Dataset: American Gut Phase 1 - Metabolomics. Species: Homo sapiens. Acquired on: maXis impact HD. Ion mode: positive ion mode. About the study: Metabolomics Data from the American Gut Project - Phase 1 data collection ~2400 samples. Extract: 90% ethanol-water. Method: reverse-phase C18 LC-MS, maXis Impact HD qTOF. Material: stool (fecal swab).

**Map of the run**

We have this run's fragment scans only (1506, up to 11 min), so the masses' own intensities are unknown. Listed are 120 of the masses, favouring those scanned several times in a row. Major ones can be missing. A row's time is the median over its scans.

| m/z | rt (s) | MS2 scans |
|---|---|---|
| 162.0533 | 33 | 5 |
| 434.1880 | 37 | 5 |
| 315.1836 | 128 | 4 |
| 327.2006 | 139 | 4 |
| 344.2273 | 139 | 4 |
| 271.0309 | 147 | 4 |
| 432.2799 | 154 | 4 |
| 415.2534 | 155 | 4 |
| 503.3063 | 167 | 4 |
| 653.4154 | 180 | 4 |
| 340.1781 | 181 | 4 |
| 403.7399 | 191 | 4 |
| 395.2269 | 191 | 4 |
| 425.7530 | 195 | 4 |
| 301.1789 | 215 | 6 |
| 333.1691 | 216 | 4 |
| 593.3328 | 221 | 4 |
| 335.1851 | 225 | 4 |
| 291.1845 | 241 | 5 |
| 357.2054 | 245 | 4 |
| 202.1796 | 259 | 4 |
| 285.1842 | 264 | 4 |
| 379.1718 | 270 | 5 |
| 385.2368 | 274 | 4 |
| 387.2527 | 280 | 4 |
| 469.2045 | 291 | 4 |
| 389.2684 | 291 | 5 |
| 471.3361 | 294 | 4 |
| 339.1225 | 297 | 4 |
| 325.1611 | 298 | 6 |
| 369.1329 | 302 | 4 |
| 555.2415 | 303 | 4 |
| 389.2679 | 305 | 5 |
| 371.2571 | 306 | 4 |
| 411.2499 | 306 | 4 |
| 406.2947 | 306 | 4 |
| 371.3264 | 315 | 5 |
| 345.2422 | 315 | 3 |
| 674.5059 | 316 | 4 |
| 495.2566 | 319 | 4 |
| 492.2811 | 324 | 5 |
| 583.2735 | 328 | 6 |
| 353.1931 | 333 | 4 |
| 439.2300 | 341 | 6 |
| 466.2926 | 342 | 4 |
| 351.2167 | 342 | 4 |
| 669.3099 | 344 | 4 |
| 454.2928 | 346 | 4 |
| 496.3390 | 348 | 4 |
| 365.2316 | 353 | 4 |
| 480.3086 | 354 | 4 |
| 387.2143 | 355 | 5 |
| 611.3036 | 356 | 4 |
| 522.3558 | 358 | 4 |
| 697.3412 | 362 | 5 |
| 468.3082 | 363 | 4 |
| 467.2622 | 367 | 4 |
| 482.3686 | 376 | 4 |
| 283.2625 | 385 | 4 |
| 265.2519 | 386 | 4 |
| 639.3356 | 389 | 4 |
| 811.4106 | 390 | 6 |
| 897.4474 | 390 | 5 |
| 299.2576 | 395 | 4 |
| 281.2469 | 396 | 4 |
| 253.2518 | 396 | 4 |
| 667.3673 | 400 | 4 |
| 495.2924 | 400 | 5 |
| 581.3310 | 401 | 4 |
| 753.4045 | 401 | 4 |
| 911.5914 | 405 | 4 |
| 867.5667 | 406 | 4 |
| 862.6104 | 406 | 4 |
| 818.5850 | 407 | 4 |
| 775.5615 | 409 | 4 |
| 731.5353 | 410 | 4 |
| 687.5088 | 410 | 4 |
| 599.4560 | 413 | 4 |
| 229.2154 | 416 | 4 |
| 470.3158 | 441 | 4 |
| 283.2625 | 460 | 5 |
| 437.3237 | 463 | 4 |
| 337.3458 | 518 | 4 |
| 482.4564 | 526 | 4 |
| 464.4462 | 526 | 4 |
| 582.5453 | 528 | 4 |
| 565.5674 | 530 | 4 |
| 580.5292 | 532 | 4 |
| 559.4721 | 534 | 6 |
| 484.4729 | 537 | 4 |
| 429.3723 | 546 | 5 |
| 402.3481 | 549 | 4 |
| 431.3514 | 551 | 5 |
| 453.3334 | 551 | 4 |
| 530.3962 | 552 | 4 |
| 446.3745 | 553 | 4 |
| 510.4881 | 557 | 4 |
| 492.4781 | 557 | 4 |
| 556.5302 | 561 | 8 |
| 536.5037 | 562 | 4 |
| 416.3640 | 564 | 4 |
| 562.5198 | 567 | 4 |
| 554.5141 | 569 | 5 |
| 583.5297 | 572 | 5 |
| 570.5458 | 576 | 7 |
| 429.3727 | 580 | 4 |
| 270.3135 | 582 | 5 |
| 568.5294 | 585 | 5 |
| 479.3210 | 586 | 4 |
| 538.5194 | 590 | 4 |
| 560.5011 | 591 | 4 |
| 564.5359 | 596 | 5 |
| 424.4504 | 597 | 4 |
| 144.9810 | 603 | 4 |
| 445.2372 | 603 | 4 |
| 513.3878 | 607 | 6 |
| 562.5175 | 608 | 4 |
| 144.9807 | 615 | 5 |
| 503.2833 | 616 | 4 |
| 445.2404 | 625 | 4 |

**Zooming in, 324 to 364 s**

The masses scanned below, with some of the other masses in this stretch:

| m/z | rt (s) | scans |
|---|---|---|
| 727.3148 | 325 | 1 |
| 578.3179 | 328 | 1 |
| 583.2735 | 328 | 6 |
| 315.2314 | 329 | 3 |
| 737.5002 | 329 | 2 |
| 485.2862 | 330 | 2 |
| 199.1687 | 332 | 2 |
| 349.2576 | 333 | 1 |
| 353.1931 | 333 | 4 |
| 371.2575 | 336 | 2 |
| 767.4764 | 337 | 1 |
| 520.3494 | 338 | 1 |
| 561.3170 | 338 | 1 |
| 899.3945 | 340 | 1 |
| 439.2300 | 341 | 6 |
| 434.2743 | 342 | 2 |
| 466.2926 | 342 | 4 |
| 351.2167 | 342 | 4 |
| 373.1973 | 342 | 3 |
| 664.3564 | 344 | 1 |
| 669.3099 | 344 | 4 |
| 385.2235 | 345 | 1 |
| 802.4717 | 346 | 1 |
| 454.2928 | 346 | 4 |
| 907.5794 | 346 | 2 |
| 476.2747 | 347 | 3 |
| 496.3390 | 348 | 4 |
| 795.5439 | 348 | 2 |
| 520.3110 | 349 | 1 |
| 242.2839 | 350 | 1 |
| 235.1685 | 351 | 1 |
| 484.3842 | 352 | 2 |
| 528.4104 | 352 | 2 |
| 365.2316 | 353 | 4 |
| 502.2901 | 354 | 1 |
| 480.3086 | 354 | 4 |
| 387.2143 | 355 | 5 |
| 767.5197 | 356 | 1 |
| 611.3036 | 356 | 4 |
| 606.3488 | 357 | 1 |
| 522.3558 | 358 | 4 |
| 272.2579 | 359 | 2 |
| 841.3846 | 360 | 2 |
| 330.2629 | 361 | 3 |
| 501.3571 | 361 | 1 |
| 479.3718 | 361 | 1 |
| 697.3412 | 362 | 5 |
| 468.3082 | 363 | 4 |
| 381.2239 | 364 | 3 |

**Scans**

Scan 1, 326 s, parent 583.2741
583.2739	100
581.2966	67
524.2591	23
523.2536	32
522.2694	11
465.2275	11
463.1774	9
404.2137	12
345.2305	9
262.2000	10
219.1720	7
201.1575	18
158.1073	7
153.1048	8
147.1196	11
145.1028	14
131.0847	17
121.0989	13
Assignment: Ion formula probably C27H44NaO12+. A better scan would help confirm this.

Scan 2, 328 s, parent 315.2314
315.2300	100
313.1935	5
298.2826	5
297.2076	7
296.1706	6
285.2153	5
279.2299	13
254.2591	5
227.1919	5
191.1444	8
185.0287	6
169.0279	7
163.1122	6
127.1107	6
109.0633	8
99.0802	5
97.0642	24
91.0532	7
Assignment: The ion is C21H31O2+.

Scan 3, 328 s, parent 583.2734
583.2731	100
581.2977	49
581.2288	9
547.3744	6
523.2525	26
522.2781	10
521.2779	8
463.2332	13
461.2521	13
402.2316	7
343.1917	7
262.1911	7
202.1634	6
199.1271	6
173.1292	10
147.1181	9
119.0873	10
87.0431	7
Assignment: Ion formula probably C27H44NaO12+. A better scan would help confirm this.

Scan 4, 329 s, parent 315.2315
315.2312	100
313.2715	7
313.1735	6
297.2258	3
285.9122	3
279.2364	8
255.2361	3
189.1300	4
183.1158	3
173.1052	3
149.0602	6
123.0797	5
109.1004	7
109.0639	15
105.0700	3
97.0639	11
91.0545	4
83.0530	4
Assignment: Likely formula C21H30O2 ([M+H]+, ion C21H31O2+).

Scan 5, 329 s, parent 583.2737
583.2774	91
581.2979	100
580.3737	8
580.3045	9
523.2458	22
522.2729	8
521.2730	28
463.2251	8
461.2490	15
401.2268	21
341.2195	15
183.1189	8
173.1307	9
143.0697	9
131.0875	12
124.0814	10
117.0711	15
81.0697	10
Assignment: Low-mass fragments fit 143.0697 C7H11O3+, 81.0697 C6H9+. Formula: undetermined. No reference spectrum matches.

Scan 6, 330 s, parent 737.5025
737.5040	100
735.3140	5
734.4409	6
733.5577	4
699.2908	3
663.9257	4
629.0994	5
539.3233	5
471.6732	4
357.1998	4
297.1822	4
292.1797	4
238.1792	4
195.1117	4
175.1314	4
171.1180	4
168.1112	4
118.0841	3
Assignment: The ion is C36H74NaO13+. This ion alone may not settle the call.

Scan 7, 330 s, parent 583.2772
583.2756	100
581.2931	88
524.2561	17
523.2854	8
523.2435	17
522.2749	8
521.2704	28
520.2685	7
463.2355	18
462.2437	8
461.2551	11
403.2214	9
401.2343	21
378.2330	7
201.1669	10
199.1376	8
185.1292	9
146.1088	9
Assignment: Ion formula probably C29H43O12+. A better scan would help confirm this.

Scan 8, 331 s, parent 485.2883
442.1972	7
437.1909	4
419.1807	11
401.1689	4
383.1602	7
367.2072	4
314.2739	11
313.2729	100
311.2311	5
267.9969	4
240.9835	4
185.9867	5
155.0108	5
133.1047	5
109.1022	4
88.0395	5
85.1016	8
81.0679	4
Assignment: Tentatively the lipid LPG 16:0 (C22H45O9P, [M+H]+).
Assigned peaks:
  313.2729 = C19H37O3+
  85.1016 = C6H13+

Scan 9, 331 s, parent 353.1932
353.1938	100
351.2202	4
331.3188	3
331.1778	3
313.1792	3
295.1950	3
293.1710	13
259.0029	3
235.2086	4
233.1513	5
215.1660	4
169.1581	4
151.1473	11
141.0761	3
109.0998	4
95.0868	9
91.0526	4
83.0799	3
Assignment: Ion formula probably C17H30NaO6+.

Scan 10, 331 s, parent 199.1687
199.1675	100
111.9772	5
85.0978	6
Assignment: The ion is C12H23O2+. A better scan would help confirm this.

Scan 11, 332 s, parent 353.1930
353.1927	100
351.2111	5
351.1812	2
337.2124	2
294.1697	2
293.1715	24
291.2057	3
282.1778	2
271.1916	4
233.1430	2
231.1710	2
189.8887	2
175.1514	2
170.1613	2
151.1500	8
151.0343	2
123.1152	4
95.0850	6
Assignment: Likely formula C17H30O6 ([M+Na]+, ion C17H30NaO6+).
Assigned peaks:
  353.1927 = precursor
  293.1715 = C15H26NaO4+ (loss of C2H4O2)
  231.1710 = C14H24NaO+
  95.0850 = C7H11+

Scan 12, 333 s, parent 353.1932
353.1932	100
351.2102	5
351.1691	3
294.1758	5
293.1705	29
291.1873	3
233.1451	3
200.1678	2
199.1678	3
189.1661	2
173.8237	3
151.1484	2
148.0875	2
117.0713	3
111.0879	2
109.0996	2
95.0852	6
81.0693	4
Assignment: The ion is C17H30NaO6+. A better scan would help confirm this.
Assigned peaks:
  353.1932 = precursor
  293.1705 = C15H26NaO4+ (loss of C2H4O2)
  199.1678 = C12H23O2+
  151.1484 = C11H19+
  95.0852 = C7H11+
  81.0693 = C6H9+

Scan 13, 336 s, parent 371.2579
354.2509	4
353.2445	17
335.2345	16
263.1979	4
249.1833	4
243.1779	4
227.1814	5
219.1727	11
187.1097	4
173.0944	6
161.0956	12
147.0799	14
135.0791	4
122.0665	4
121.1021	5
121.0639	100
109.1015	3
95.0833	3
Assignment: [M+H]+ of C24H34O3; best candidate, uncertain: 3-Oxochola-1,4-dien-24-oic Acid, CC(CCC(=O)O)C1CCC2C3CCC4=CC(=O)C=CC4(C)C3CCC12C.
Assigned peaks:
  353.2445 = C24H33O2+ (loss of H2O)
  335.2345 = C24H31O+ (loss of 2 H2O)
  263.1979 = C17H27O2+
  219.1727 = C15H23O+
  173.0944 = C12H13O+
  161.0956 = C11H13O+
  147.0799 = C10H11O+
  121.0639 = C8H9O+
Possible structures for C24H34O3 [M+H]+ (probability):
  3-Oxochola-1,4-dien-24-oic Acid, CC(CCC(=O)O)C1CCC2C3CCC4=CC(=O)C=CC4(C)C3CCC12C 62%
  not listed 38%

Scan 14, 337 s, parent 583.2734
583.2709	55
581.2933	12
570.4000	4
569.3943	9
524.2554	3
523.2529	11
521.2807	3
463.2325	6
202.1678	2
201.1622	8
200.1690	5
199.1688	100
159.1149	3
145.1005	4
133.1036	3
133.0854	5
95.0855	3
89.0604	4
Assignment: Ion formula probably C27H44NaO12+.
Assigned peaks:
  583.2709 = precursor
  523.2529 = C27H39O10+
  463.2325 = C25H35O8+
  201.1622 = C15H21+
  199.1688 = C12H23O2+
  133.0854 = C6H13O3+

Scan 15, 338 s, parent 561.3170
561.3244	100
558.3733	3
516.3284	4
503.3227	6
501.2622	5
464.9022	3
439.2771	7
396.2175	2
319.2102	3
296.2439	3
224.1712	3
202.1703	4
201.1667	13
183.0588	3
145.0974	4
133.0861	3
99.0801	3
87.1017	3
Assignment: Low-mass fragments fit 133.0861 C6H13O3+. Possible markers: 133.0861 (polyethylene glycol unit). Formula: undetermined. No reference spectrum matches.

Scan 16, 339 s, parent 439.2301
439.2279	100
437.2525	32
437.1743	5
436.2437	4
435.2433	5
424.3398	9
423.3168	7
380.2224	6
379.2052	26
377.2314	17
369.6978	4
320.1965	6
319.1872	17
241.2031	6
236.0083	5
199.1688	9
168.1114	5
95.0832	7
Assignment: Ion formula probably C21H36NaO8+. A better scan would help confirm this.

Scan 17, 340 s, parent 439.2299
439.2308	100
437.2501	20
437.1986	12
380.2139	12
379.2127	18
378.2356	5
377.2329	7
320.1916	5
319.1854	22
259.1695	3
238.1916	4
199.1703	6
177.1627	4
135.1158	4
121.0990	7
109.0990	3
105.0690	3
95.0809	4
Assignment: Ion formula probably C21H36NaO8+. A better scan would help confirm this.

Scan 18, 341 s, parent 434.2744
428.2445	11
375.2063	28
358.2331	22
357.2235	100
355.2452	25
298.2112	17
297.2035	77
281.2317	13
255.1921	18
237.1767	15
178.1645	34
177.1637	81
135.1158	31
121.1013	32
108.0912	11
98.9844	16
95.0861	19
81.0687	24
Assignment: Likely formula C21H36O8 ([M+NH4]+, ion C21H40NO8+). A better scan would help confirm this.
Assigned peaks:
  355.2452 = C20H35O5+ (loss of CH5NO3)
  297.2035 = C17H29O4+
  177.1637 = C13H21+
  135.1158 = C10H15+
  121.1013 = C9H13+
  95.0861 = C7H11+
  81.0687 = C6H9+

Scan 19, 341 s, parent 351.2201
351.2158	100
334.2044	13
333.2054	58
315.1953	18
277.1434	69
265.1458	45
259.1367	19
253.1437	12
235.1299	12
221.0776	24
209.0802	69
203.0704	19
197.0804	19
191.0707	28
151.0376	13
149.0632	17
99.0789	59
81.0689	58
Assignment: Low-mass fragments fit 81.0689 C6H9+. Formula: undetermined. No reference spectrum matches.

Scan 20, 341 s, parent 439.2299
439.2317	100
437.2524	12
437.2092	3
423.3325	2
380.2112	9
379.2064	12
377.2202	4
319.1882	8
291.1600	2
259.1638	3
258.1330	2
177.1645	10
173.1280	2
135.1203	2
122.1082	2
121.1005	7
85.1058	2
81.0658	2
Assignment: Appears at about the same time as scan 18, and together they fit one molecule, C21H36O8, as [M+NH4]+ there and [M+Na]+ here. From this scan alone: Neutral losses: C2H4O2 to 379.2064. Low-mass fragments fit 121.1005 C9H13+. Formula: undetermined. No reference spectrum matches.

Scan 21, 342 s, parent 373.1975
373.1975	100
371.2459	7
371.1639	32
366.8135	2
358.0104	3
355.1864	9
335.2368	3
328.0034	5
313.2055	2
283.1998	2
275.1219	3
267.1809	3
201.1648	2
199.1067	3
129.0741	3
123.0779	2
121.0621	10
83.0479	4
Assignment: Ion formula probably C20H30NaO5+.

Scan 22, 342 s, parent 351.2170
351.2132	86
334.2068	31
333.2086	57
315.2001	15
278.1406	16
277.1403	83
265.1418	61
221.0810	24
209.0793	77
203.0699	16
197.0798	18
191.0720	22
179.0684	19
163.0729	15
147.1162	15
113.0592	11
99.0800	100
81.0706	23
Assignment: Ion formula probably C20H31O5+. A better scan would help confirm this.
Assigned peaks:
  351.2132 = precursor
  265.1418 = C15H21O4+ (loss of C5H10O)
  221.0810 = C12H13O4+
  209.0793 = C11H13O4+
  197.0798 = C10H13O4+
  147.1162 = C11H15+
  113.0592 = C6H9O2+
  99.0800 = C6H11O+

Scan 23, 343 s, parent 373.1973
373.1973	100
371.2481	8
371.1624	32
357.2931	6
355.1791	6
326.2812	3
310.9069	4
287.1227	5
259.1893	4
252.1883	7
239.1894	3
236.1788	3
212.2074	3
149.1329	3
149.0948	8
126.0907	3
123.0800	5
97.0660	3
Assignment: Ion formula probably C20H30NaO5+.

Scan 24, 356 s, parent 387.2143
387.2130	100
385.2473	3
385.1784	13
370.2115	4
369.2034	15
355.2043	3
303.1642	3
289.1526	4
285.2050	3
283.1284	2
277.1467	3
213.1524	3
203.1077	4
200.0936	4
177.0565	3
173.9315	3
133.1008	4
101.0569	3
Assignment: The ion is C21H32NaO5+. This ion alone may not settle the call.

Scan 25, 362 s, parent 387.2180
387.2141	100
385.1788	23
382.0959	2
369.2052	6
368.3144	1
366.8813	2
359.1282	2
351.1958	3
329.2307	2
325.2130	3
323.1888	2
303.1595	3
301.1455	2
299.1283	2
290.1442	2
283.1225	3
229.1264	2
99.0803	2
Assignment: Neutral losses: H2O to 369.2052, 2 H2O to 351.1958. Low-mass fragments fit 99.0803 C6H11O+. Formula: undetermined. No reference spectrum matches.

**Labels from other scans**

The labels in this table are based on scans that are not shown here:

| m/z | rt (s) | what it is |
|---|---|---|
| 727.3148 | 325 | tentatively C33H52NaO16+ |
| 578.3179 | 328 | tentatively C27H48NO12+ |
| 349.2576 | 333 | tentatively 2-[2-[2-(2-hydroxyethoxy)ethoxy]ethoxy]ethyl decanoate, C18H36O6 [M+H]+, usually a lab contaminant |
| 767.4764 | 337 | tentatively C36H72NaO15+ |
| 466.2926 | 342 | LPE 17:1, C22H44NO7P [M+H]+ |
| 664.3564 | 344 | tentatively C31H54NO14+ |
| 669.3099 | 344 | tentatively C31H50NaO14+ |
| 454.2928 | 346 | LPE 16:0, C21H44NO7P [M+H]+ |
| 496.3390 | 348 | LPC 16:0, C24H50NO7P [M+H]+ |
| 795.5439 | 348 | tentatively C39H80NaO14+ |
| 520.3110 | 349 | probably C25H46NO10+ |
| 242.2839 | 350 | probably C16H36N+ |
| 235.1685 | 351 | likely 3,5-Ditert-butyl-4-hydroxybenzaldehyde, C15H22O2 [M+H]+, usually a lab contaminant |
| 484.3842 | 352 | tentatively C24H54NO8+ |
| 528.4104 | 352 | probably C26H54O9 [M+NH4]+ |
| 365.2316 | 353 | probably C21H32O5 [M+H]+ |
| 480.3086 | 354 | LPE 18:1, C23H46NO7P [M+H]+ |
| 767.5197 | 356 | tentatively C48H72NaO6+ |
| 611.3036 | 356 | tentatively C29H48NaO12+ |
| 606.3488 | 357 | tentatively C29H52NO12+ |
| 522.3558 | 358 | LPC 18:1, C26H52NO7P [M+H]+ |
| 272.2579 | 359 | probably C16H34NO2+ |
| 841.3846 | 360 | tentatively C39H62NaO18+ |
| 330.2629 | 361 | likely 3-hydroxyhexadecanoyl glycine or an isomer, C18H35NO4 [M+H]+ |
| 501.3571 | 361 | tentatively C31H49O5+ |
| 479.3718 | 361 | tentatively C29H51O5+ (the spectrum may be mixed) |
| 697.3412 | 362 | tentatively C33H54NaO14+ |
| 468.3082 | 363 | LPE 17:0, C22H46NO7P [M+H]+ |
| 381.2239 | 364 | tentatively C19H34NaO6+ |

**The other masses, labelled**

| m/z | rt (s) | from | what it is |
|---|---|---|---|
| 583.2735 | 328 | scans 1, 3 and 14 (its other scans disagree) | tentatively C27H44NaO12+ |
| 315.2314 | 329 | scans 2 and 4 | probably C21H30O2 [M+H]+ |
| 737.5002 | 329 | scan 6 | probably C36H74NaO13+ |
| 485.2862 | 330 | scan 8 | tentatively LPG 16:0, C22H45O9P [M+H]+ |
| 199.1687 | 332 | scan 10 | probably C12H23O2+ |
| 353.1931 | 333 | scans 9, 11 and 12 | probably C17H30O6 [M+Na]+ |
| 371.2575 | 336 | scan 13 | tentatively 3-Oxochola-1,4-dien-24-oic Acid, C24H34O3 [M+H]+ |
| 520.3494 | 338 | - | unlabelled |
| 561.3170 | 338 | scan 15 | unlabelled |
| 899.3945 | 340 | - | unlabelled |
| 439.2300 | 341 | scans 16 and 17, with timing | probably [M+Na]+ of the molecule that gives 434.2743 (C21H36O8) |
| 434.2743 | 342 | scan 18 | probably C21H36O8 [M+NH4]+ |
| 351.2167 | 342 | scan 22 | tentatively C20H31O5+ |
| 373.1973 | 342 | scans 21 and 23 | tentatively C20H30NaO5+ |
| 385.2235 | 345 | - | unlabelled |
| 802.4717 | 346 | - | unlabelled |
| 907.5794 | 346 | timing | probably [2M+H]+ of the molecule that gives 454.2928 (LPE 16:0) |
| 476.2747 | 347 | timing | probably [M+Na]+ of the molecule that gives 454.2928 (LPE 16:0) |
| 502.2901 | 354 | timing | probably [M+Na]+ of the molecule that gives 480.3086 (LPE 18:1) |
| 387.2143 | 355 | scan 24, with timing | probably [M+Na]+ of the molecule that gives 365.2316 (C21H32O5) |

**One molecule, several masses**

- At 342 s, 2 masses probably come from one molecule, C21H36O8: 434.2743 [M+NH4]+ and 439.2300 [M+Na]+.
- At 346 s, 3 masses probably come from one molecule, LPE 16:0 (C21H44NO7P): 454.2928 [M+H]+, 476.2747 [M+Na]+ and 907.5794 [2M+H]+.
- At 353 s, 2 masses probably come from one molecule, C21H32O5: 365.2316 [M+H]+ and 387.2143 [M+Na]+.
- At 354 s, 2 masses probably come from one molecule, LPE 18:1 (C23H46NO7P): 480.3086 [M+H]+ and 502.2901 [M+Na]+.